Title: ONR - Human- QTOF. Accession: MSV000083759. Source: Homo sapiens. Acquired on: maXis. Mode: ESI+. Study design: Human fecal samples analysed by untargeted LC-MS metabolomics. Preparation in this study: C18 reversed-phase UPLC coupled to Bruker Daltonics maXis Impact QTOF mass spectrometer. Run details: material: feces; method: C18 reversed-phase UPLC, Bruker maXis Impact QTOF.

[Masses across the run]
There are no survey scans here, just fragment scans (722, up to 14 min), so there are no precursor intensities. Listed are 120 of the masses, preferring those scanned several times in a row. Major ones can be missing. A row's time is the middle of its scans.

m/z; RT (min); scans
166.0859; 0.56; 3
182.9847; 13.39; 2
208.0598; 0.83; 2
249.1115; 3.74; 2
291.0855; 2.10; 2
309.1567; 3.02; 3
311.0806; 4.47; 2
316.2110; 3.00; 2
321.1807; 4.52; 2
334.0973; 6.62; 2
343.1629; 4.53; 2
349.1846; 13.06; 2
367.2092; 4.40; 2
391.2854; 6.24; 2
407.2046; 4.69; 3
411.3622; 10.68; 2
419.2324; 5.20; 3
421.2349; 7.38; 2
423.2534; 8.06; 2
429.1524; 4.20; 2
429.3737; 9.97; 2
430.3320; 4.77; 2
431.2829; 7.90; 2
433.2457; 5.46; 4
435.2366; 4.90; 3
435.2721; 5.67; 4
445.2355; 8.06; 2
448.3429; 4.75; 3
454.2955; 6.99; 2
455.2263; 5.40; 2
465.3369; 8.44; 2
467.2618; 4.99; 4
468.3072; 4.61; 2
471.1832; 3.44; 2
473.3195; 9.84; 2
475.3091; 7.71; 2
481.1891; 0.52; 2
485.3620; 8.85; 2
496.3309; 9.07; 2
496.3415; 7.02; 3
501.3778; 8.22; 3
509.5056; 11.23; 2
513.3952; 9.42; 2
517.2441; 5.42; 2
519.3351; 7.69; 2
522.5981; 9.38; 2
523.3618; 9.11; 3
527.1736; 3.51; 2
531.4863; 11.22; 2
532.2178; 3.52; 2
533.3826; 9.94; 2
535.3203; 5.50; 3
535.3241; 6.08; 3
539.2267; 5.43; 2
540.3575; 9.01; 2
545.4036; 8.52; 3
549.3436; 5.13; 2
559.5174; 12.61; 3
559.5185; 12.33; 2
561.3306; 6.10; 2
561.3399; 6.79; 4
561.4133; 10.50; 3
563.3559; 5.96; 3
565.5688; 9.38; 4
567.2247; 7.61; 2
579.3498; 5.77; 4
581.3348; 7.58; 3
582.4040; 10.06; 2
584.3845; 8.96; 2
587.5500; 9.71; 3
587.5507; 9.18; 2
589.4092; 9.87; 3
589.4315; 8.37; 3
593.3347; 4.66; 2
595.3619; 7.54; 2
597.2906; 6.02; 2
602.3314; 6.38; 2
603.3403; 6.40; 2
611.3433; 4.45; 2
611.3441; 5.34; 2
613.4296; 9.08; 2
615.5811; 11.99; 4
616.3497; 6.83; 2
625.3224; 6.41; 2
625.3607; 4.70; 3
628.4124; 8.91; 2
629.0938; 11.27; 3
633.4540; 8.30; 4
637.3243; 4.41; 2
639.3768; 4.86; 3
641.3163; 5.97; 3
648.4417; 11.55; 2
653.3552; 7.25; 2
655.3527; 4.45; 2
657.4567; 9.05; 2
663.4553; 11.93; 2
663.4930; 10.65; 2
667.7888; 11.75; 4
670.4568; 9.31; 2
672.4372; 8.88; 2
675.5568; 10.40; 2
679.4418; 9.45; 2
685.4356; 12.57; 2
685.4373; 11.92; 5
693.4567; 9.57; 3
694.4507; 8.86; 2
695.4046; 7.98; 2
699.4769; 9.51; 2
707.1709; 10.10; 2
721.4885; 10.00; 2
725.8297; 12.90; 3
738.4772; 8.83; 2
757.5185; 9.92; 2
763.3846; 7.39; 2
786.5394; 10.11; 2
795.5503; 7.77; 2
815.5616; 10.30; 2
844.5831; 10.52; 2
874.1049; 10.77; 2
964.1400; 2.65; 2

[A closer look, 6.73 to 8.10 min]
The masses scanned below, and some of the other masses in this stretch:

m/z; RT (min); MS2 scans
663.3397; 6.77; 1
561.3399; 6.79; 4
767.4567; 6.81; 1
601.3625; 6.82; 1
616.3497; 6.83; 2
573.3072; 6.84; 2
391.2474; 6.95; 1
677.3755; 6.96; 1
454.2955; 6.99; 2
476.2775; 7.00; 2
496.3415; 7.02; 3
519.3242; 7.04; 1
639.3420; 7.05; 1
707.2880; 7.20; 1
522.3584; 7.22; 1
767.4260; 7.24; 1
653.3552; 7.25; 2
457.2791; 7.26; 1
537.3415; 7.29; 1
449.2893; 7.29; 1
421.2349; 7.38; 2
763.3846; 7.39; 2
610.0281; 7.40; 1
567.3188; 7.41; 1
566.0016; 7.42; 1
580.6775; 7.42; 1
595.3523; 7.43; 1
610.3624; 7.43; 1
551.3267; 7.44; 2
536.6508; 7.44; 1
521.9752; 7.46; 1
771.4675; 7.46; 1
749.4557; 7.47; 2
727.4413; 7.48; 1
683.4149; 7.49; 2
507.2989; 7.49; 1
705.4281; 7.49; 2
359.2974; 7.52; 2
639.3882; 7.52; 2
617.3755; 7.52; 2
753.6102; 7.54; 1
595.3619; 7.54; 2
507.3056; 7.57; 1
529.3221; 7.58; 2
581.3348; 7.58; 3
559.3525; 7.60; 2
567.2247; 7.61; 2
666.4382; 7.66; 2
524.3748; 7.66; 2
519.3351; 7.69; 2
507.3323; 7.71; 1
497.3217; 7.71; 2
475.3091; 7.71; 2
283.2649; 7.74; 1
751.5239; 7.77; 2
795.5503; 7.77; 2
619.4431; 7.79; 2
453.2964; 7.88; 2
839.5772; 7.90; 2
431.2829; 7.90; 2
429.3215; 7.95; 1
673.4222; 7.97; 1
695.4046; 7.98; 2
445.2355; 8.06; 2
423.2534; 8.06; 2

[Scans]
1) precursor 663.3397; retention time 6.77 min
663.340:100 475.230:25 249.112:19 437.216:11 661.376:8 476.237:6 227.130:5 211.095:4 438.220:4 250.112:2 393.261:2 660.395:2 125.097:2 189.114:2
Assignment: Best ion formula, uncertain: C33H52NaO12+.
Peaks: m/z 125.097 C8H13O+ | m/z 189.114 C9H17O4+ | m/z 227.130 C12H19O4+ | m/z 663.340 C33H52NaO12+ (precursor)

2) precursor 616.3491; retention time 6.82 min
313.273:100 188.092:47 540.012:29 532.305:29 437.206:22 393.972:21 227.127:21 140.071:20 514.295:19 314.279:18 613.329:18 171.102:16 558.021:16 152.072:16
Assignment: Likely formula C27H54NO12P ([M+H]+, ion C27H55NO12P+). Likely class: Glycerophospholipids.
Peaks: m/z 140.071 C7H10NO2+ | m/z 152.072 C8H10NO2+ | m/z 171.102 C9H15O3+ | m/z 188.092 C8H14NO4+ | m/z 227.127 C12H19O4+ | m/z 313.273 C19H37O3+ | m/z 514.295 C26H45NO7P+ | m/z 532.305 C26H47NO8P+
Ranked candidates for C27H54NO12P [M+H]+: CCCCCCCCCCCCCCCC(=O)OCC(O)COP(=O)(O)OCCNCC1(O)OCC(O)C(O)C1O, p=0.41 | CCCCCCCCCCCCCCCC(=O)OC(CO)COP(=O)(O)OCCNCC1(O)OCC(O)C(O)C1O, p=0.13 | other, p=0.46

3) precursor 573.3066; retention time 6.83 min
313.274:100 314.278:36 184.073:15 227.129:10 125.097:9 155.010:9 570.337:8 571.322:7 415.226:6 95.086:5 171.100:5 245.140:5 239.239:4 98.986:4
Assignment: A weak lead: LPI 16:0, C25H49O12P, [M+H]+.
Peaks: m/z 95.086 C7H11+ | m/z 125.097 C8H13O+ | m/z 155.010 C3H8O5P+ | m/z 171.100 C9H15O3+ | m/z 227.129 C12H19O4+ | m/z 239.239 C16H31O+ | m/z 245.140 C12H21O5+ | m/z 313.274 C19H37O3+

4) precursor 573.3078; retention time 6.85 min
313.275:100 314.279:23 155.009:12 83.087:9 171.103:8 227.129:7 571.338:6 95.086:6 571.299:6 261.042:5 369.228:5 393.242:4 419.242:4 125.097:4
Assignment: Probably LPI 16:0, C25H49O12P, as [M+H]+.
Peaks: m/z 83.087 C6H11+ | m/z 95.086 C7H11+ | m/z 171.103 C9H15O3+ | m/z 227.129 C12H19O4+ | m/z 261.042 C13H9O6+ | m/z 313.275 C19H37O3+ | m/z 393.242 C19H38O6P+

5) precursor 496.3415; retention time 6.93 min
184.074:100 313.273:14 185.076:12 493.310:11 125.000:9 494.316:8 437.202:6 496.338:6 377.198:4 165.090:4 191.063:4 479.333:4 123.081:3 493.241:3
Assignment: Best ion formula, uncertain: C24H51NO7P+. Likely class: Glycerophospholipids.
Peaks: m/z 125.000 C2H6O4P+ | m/z 313.273 C19H37O3+ | m/z 496.338 C24H51NO7P+ (precursor)

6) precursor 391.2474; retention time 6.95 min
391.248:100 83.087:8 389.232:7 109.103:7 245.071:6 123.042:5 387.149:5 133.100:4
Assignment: Best ion formula, uncertain: C21H36NaO5+. This scan alone may not settle the call.

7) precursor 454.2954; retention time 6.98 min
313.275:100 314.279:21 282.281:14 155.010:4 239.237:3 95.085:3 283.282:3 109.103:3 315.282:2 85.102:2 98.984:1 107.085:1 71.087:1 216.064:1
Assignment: Probably LPE 16:0, C21H44NO7P, as [M+H]+.
Peaks: m/z 155.010 C3H8O5P+ | m/z 282.281 C18H36NO+ | m/z 313.275 C19H37O3+

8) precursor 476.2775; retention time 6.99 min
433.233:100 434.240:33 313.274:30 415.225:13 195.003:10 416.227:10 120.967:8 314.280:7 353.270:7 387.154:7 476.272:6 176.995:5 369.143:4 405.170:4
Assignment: Elutes with scan 7, and the two masses fit one molecule, C21H44NO7P, as [M+H]+ there and [M+Na]+ here. A weak lead: LPE 16:0, C21H44NO7P, [M+Na]+.
Peaks: m/z 120.967 C2H2O4P+ | m/z 313.274 C19H37O3+ | m/z 415.225 C19H37NaO6P+ (C2H7NO lost) | m/z 433.233 C19H39NaO7P+ (C2H5N lost) | m/z 476.272 C21H44NNaO7P+ (precursor)

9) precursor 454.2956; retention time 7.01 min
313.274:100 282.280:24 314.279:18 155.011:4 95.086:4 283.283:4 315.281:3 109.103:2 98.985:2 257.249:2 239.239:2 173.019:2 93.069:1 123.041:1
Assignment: Probably LPE 16:0, C21H44NO7P, as [M+H]+.
Peaks: m/z 282.280 C18H36NO+ | m/z 313.274 C19H37O3+

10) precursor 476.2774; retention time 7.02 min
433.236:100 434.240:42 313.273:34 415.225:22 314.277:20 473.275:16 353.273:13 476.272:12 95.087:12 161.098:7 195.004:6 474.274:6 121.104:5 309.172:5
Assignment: Comes out with scan 7, and together they fit one molecule, C21H44NO7P, as [M+H]+ there and [M+Na]+ here. A weak lead: LPE 16:0, C21H44NO7P, [M+Na]+.
Peaks: m/z 95.087 C7H11+ | m/z 161.098 C11H13O+ | m/z 313.273 C19H37O3+ | m/z 415.225 C19H37NaO6P+ (C2H7NO lost) | m/z 433.236 C19H39NaO7P+ (C2H5N lost) | m/z 476.272 C21H44NNaO7P+ (precursor)

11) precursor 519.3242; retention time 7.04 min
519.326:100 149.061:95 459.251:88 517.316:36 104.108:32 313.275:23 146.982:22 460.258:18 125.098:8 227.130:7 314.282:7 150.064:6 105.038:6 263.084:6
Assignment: Best ion formula, uncertain: C24H50NNaO7P+. The selected precursor is its M+1 isotope peak.

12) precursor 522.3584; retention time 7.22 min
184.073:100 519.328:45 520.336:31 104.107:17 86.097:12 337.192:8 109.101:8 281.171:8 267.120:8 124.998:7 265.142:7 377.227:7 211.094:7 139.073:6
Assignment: Best ion formula, uncertain: C26H53NO7P+. Likely class: Glycerophospholipids.
Peaks: m/z 86.097 C5H12N+ | m/z 104.107 C5H14NO+ | m/z 109.101 C8H13+ | m/z 184.073 C5H15NO4P+ | m/z 211.094 C11H15O4+ | m/z 265.142 C15H21O4+

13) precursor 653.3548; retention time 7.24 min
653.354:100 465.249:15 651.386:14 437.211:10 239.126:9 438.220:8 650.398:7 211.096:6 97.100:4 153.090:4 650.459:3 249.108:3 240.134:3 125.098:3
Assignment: Likely formula C32H54O12 ([M+Na]+, ion C32H54NaO12+). Another ion of the same compound would help confirm this.
Peaks: m/z 97.100 C7H13+ | m/z 125.098 C8H13O+ | m/z 249.108 C12H18NaO4+ | m/z 437.211 C21H34NaO8+ | m/z 653.354 C32H54NaO12+ (precursor)

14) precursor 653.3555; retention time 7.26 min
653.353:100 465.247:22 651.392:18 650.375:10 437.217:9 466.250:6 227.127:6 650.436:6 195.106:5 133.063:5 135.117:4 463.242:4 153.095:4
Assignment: Best ion formula, uncertain: C32H54NaO12+. Another ion of the same compound would help confirm this.

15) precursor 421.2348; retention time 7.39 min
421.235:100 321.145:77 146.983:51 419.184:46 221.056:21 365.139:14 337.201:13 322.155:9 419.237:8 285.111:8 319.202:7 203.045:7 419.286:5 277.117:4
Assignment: Tentatively Tri(butoxyethyl)phosphate, CCCCOCCOP(=O)(OCCOCCCC)OCCOCCCC or a related isomer (C18H39O7P, [M+Na]+). This scan alone may not settle the call.
Peaks: m/z 277.117 C10H23NaO5P+ | m/z 285.111 C10H22O7P+ | m/z 321.145 C12H27NaO6P+ | m/z 421.235 C18H39NaO7P+ (precursor)
Ranked candidates for C18H39O7P [M+Na]+: Tri(butoxyethyl)phosphate, CCCCOCCOP(=O)(OCCOCCCC)OCCOCCCC, p=0.40 | other, p=0.60

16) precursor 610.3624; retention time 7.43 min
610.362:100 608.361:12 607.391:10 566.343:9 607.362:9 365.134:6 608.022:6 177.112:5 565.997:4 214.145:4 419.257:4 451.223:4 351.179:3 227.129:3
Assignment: Best ion formula, uncertain: C33H48N5O6+. Another ion of the same compound would help confirm this.
Peaks: m/z 214.145 C11H20NO3+ | m/z 610.362 C33H48N5O6+ (precursor)

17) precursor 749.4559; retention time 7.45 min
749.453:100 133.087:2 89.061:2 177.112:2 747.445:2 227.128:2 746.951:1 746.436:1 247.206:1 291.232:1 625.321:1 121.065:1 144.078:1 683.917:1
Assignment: Best ion formula, uncertain: C41H65O12+. This scan alone may not settle the call.
Peaks: m/z 121.065 C8H9O+ | m/z 227.128 C12H19O4+ | m/z 247.206 C17H27O+ | m/z 291.232 C19H31O2+ | m/z 625.321 C32H49O12+ | m/z 749.453 C41H65O12+ (precursor)

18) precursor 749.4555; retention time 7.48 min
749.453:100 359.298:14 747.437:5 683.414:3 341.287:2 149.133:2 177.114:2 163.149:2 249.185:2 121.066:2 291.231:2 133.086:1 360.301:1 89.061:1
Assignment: Best ion formula, uncertain: C41H65O12+. This scan alone may not settle the call.
Peaks: m/z 121.066 C8H9O+ | m/z 149.133 C11H17+ | m/z 163.149 C12H19+ | m/z 249.185 C16H25O2+ | m/z 291.231 C19H31O2+ | m/z 341.287 C24H37O+ | m/z 359.298 C24H39O2+ | m/z 683.414 C40H59O9+ | m/z 749.453 C41H65O12+ (precursor)

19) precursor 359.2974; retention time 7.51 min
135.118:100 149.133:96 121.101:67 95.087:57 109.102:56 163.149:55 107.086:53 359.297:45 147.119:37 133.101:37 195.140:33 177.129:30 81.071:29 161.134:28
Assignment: Tentatively Lithocholic acid, CC(CCC(=O)O)C1CCC2C3CCC4CC(O)CCC4(C)C3CCC12C (C24H40O3, [M+H-H2O]+). Likely class: Steroids and steroid derivatives.
Peaks: m/z 81.071 C6H9+ | m/z 95.087 C7H11+ | m/z 107.086 C8H11+ | m/z 109.102 C8H13+ | m/z 121.101 C9H13+ | m/z 133.101 C10H13+ | m/z 135.118 C10H15+ | m/z 147.119 C11H15+ | m/z 149.133 C11H17+ | m/z 161.134 C12H17+ | m/z 163.149 C12H19+ | m/z 177.129 C12H17O+ | m/z 195.140 C12H19O2+ | m/z 359.297 C24H39O2+ (precursor)
Ranked candidates for C24H40O3 [M+H-H2O]+: Lithocholic acid, CC(CCC(=O)O)C1CCC2C3CCC4CC(O)CCC4(C)C3CCC12C, p=0.59 | CC(CCC(=O)O)C1CCC2C3CCC4CCCC(O)C4(C)C3CCC12C, p=0.04 | 7alpha-Hydroxy-5beta-cholan-24-oic Acid, CC(CCC(=O)O)C1CCC2C3C(O)CC4CCCCC4(C)C3CCC12C, p=0.03 | other, p=0.34

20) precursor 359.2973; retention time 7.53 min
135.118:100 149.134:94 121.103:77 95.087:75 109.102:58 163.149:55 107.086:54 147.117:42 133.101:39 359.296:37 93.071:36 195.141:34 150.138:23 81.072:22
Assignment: Tentatively Lithocholic acid, CC(CCC(=O)O)C1CCC2C3CCC4CC(O)CCC4(C)C3CCC12C (C24H40O3, [M+H-H2O]+). Likely class: Steroids and steroid derivatives.
Peaks: m/z 93.071 C7H9+ | m/z 95.087 C7H11+ | m/z 107.086 C8H11+ | m/z 109.102 C8H13+ | m/z 121.103 C9H13+ | m/z 133.101 C10H13+ | m/z 135.118 C10H15+ | m/z 147.117 C11H15+ | m/z 149.134 C11H17+ | m/z 163.149 C12H19+ | m/z 359.296 C24H39O2+ (precursor)
Ranked candidates for C24H40O3 [M+H-H2O]+: Lithocholic acid, CC(CCC(=O)O)C1CCC2C3CCC4CC(O)CCC4(C)C3CCC12C, p=0.60 | CC(CCC(=O)O)C1CCC2C3CCC4CCCC(O)C4(C)C3CCC12C, p=0.04 | 7alpha-Hydroxy-5beta-cholan-24-oic Acid, CC(CCC(=O)O)C1CCC2C3C(O)CC4CCCCC4(C)C3CCC12C, p=0.03 | other, p=0.33

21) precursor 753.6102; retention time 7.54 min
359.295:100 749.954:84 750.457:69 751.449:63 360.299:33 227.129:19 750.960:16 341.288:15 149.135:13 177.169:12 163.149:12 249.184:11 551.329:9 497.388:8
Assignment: Comes out with scan 19, and the two masses fit one molecule, C24H40O3, as [M+H-H2O]+ there and [2M+H]+ here. The ion is then C48H81O6+.

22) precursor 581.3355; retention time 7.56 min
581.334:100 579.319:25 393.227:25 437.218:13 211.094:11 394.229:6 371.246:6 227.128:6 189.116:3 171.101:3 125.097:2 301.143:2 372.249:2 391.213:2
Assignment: Ion formula C29H50NaO10+; adduct and structure open. Likely class: Glycerolipids.
Peaks: m/z 125.097 C8H13O+ | m/z 211.094 C9H16NaO4+ | m/z 371.246 C20H35O6+ | m/z 391.213 C20H32NaO6+ | m/z 437.218 C21H34NaO8+ | m/z 581.334 C29H50NaO10+ (precursor)

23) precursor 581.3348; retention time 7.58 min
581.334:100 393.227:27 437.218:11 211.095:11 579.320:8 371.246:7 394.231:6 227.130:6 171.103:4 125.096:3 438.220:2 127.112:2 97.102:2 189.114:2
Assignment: Best ion formula, uncertain: C29H50NaO10+.
Peaks: m/z 97.102 C7H13+ | m/z 125.096 C8H13O+ | m/z 127.112 C8H15O+ | m/z 171.103 C9H15O3+ | m/z 189.114 C9H17O4+ | m/z 227.130 C12H19O4+ | m/z 371.246 C20H35O6+ | m/z 437.218 C21H34NaO8+ | m/z 581.334 C29H50NaO10+ (precursor)

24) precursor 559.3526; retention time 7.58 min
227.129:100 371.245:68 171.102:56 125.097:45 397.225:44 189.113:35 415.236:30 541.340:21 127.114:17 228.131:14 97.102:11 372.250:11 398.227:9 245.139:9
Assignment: Best ion formula, uncertain: C29H51O10+.
Peaks: m/z 97.102 C7H13+ | m/z 125.097 C8H13O+ | m/z 127.114 C8H15O+ | m/z 171.102 C9H15O3+ | m/z 189.113 C9H17O4+ | m/z 227.129 C12H19O4+ | m/z 245.139 C12H21O5+ | m/z 371.245 C20H35O6+ | m/z 397.225 C21H33O7+ | m/z 415.236 C21H35O8+ | m/z 541.340 C29H49O9+ (H2O lost)

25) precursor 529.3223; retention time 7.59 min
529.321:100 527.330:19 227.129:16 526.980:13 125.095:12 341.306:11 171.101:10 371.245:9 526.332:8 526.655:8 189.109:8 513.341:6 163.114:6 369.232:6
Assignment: Best ion formula, uncertain: C26H51NaO7P+. Another ion of the same compound would help confirm this.

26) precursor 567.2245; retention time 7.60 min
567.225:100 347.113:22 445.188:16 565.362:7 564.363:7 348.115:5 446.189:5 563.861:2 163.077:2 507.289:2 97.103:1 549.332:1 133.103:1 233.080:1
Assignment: Likely formula C29H36O10 ([M+Na]+, ion C29H36NaO10+). This scan alone may not settle the call.
Peaks: m/z 97.103 C7H13+ | m/z 133.103 C10H13+ | m/z 163.077 C10H11O2+ | m/z 567.225 C29H36NaO10+ (precursor)

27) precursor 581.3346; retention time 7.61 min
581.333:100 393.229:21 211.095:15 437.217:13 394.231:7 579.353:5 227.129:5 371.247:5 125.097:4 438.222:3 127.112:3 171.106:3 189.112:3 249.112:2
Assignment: Best ion formula, uncertain: C29H50NaO10+.
Peaks: m/z 125.097 C8H13O+ | m/z 127.112 C8H15O+ | m/z 189.112 C9H17O4+ | m/z 227.129 C12H19O4+ | m/z 371.247 C20H35O6+ | m/z 437.217 C21H34NaO8+ | m/z 581.333 C29H50NaO10+ (precursor)

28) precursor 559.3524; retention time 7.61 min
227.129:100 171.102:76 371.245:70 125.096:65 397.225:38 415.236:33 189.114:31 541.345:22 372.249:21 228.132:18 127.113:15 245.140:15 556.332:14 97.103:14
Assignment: Best ion formula, uncertain: C29H51O10+.
Peaks: m/z 97.103 C7H13+ | m/z 125.096 C8H13O+ | m/z 127.113 C8H15O+ | m/z 171.102 C9H15O3+ | m/z 189.114 C9H17O4+ | m/z 227.129 C12H19O4+ | m/z 245.140 C12H21O5+ | m/z 371.245 C20H35O6+ | m/z 397.225 C21H33O7+ | m/z 415.236 C21H35O8+

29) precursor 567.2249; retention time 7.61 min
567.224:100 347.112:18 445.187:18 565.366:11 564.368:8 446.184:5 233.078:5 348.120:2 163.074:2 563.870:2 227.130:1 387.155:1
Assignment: Likely formula C29H36O10 ([M+Na]+, ion C29H36NaO10+). This scan alone may not settle the call.
Peaks: m/z 227.130 C12H19O4+ | m/z 233.078 C11H14NaO4+ | m/z 387.155 C23H24NaO4+ | m/z 567.224 C29H36NaO10+ (precursor)

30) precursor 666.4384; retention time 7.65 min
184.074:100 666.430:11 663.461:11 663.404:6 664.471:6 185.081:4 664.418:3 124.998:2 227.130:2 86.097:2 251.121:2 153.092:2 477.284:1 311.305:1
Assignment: Probably PC 25:1;O2, C33H64NO10P, as [M+H]+.
Peaks: m/z 185.081 C9H13O4+ | m/z 666.430 C33H65NO10P+ (precursor)

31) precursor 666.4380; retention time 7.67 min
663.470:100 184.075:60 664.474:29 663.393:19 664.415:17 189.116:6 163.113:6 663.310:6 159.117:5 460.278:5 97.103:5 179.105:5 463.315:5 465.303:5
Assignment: Best ion formula, uncertain: C33H65NO10P+. This scan alone may not settle the call. Much of the strong signal is not assigned to this ion.

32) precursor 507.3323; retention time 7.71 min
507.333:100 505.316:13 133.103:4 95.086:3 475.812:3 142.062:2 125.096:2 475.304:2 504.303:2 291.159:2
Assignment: Best ion formula, uncertain: C27H48NaO7+. This scan alone may not settle the call.

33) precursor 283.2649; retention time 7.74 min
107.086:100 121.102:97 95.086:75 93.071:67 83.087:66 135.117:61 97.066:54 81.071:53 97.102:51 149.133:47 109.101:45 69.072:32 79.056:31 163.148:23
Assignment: Likely formula C18H34O2 ([M+H]+, ion C18H35O2+). Likely class: Fatty Acyls.
Peaks: m/z 79.056 C6H7+ | m/z 81.071 C6H9+ | m/z 83.087 C6H11+ | m/z 93.071 C7H9+ | m/z 95.086 C7H11+ | m/z 97.066 C6H9O+ | m/z 97.102 C7H13+ | m/z 107.086 C8H11+ | m/z 109.101 C8H13+ | m/z 121.102 C9H13+ | m/z 135.117 C10H15+ | m/z 149.133 C11H17+

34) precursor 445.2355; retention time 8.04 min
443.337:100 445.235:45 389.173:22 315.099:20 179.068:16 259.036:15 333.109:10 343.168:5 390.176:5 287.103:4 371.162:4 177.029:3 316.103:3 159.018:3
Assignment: Best ion formula, uncertain: C20H39NaO7P+. This scan alone may not settle the call.

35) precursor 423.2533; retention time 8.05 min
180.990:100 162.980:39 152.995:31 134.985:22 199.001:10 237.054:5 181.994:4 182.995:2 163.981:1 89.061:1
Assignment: Tentatively dibutyl 2-dibutoxyphosphorylbutanedioate, CCCCOC(=O)CC(C(=O)OCCCC)P(=O)(OCCCC)OCCCC (C20H39O7P, [M+H]+). This scan alone may not settle the call.
Peaks: m/z 134.985 C3H4O4P+ | m/z 152.995 C3H6O5P+ | m/z 162.980 C4H4O5P+ | m/z 180.990 C4H6O6P+ | m/z 237.054 C8H14O6P+
Ranked candidates for C20H39O7P [M+H]+: dibutyl 2-dibutoxyphosphorylbutanedioate, CCCCOC(=O)CC(C(=O)OCCCC)P(=O)(OCCCC)OCCCC, p=0.57 | other, p=0.43

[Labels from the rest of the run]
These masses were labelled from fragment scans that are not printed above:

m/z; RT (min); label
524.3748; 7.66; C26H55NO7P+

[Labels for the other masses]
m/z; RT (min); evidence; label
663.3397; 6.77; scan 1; tentatively C33H52NaO12+
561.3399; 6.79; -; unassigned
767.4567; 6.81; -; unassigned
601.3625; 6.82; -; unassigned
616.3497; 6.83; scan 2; probably C27H54NO12P [M+H]+
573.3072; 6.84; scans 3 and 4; likely LPI 16:0, C25H49O12P [M+H]+
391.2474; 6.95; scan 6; tentatively C21H36NaO5+
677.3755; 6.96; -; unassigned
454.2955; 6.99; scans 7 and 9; likely LPE 16:0, C21H44NO7P [M+H]+
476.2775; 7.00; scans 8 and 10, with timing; probably [M+Na]+ of the molecule that gives 454.2955 (likely LPE 16:0)
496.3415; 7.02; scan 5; tentatively C24H51NO7P+
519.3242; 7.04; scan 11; perhaps an isotope peak of C24H50NNaO7P+
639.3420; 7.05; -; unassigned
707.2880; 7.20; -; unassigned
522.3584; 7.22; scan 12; tentatively C26H53NO7P+
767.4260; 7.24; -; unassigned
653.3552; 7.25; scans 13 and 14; probably C32H54O12 [M+Na]+
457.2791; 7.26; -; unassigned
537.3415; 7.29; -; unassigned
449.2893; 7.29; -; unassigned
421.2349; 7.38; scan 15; tentatively Tri(butoxyethyl)phosphate or an isomer, C18H39O7P [M+Na]+, usually a lab contaminant
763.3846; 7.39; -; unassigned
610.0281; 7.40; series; likely a PEG-type polymer or detergent, in a series 44.026 Da apart in neutral mass
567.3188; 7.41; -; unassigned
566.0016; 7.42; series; likely a PEG-type polymer or detergent, in a series 44.026 Da apart in neutral mass
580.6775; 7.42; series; likely a PEG-type polymer or detergent, in a series 44.026 Da apart in neutral mass
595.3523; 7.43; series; likely a PEG-type polymer or detergent, in a series 44.026 Da apart in neutral mass
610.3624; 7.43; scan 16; tentatively C33H48N5O6+
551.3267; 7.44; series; likely a PEG-type polymer or detergent, in a series 44.026 Da apart in neutral mass
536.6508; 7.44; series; likely a PEG-type polymer or detergent, in a series 44.026 Da apart in neutral mass
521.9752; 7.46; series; likely a PEG-type polymer or detergent, in a series 44.026 Da apart in neutral mass
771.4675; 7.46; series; likely a PEG-type polymer or detergent, in a series 44.026 Da apart in neutral mass
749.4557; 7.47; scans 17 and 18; tentatively C41H65O12+, in a PEG-type series, so probably a contaminant
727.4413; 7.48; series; likely a PEG-type polymer or detergent, in a series 44.026 Da apart in neutral mass
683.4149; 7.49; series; likely a PEG-type polymer or detergent, in a series 44.026 Da apart in neutral mass
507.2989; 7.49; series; likely a PEG-type polymer or detergent, in a series 44.026 Da apart in neutral mass
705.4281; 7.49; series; likely a PEG-type polymer or detergent, in a series 44.026 Da apart in neutral mass
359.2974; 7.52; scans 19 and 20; tentatively Lithocholic acid, C24H40O3 [M+H-H2O]+
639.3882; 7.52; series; likely a PEG-type polymer or detergent, in a series 44.026 Da apart in neutral mass
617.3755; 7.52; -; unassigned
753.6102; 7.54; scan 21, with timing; probably [2M+H]+ of the molecule that gives 359.2974 (tentatively Lithocholic acid)
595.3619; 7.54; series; likely a PEG-type polymer or detergent, in a series 44.026 Da apart in neutral mass
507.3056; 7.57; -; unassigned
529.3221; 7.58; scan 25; tentatively C26H51NaO7P+
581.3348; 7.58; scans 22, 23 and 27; C29H50NaO10+
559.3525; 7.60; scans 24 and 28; tentatively C29H51O10+
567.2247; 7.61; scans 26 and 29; probably C29H36O10 [M+Na]+
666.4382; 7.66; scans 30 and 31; likely PC 25:1;O2, C33H64NO10P [M+H]+
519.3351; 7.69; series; likely a PEG-type polymer or detergent, in a series 44.026 Da apart in neutral mass
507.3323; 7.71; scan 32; tentatively C27H48NaO7+
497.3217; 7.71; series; likely a PEG-type polymer or detergent, in a series 44.026 Da apart in neutral mass
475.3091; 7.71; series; likely a PEG-type polymer or detergent, in a series 44.026 Da apart in neutral mass
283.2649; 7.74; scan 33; probably C18H34O2 [M+H]+
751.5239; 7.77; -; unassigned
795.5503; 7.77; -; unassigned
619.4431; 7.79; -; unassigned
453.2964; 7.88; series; likely a PEG-type polymer or detergent, in a series 44.026 Da apart in neutral mass
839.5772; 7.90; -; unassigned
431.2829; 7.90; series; likely a PEG-type polymer or detergent, in a series 44.026 Da apart in neutral mass
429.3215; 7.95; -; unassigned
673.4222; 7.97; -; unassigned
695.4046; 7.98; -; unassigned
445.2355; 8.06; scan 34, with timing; probably [M+Na]+ of the molecule that gives 423.2534 (tentatively dibutyl 2-dibutoxyphosphorylbutanedioate), usually a lab contaminant
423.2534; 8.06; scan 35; tentatively dibutyl 2-dibutoxyphosphorylbutanedioate, C20H39O7P [M+H]+, usually a lab contaminant

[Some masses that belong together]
- At 6.99 min, 2 masses probably come from one molecule, likely LPE 16:0 (C21H44NO7P): 454.2955 [M+H]+ and 476.2775 [M+Na]+.
- At 7.52 min, 2 masses probably come from one molecule, tentatively Lithocholic acid (C24H40O3): 359.2974 [M+H-H2O]+ and 753.6102 [2M+H]+.
- At 8.06 min, 2 masses probably come from one molecule, tentatively dibutyl 2-dibutoxyphosphorylbutanedioate (C20H39O7P), usually a lab contaminant: 423.2534 [M+H]+ and 445.2355 [M+Na]+.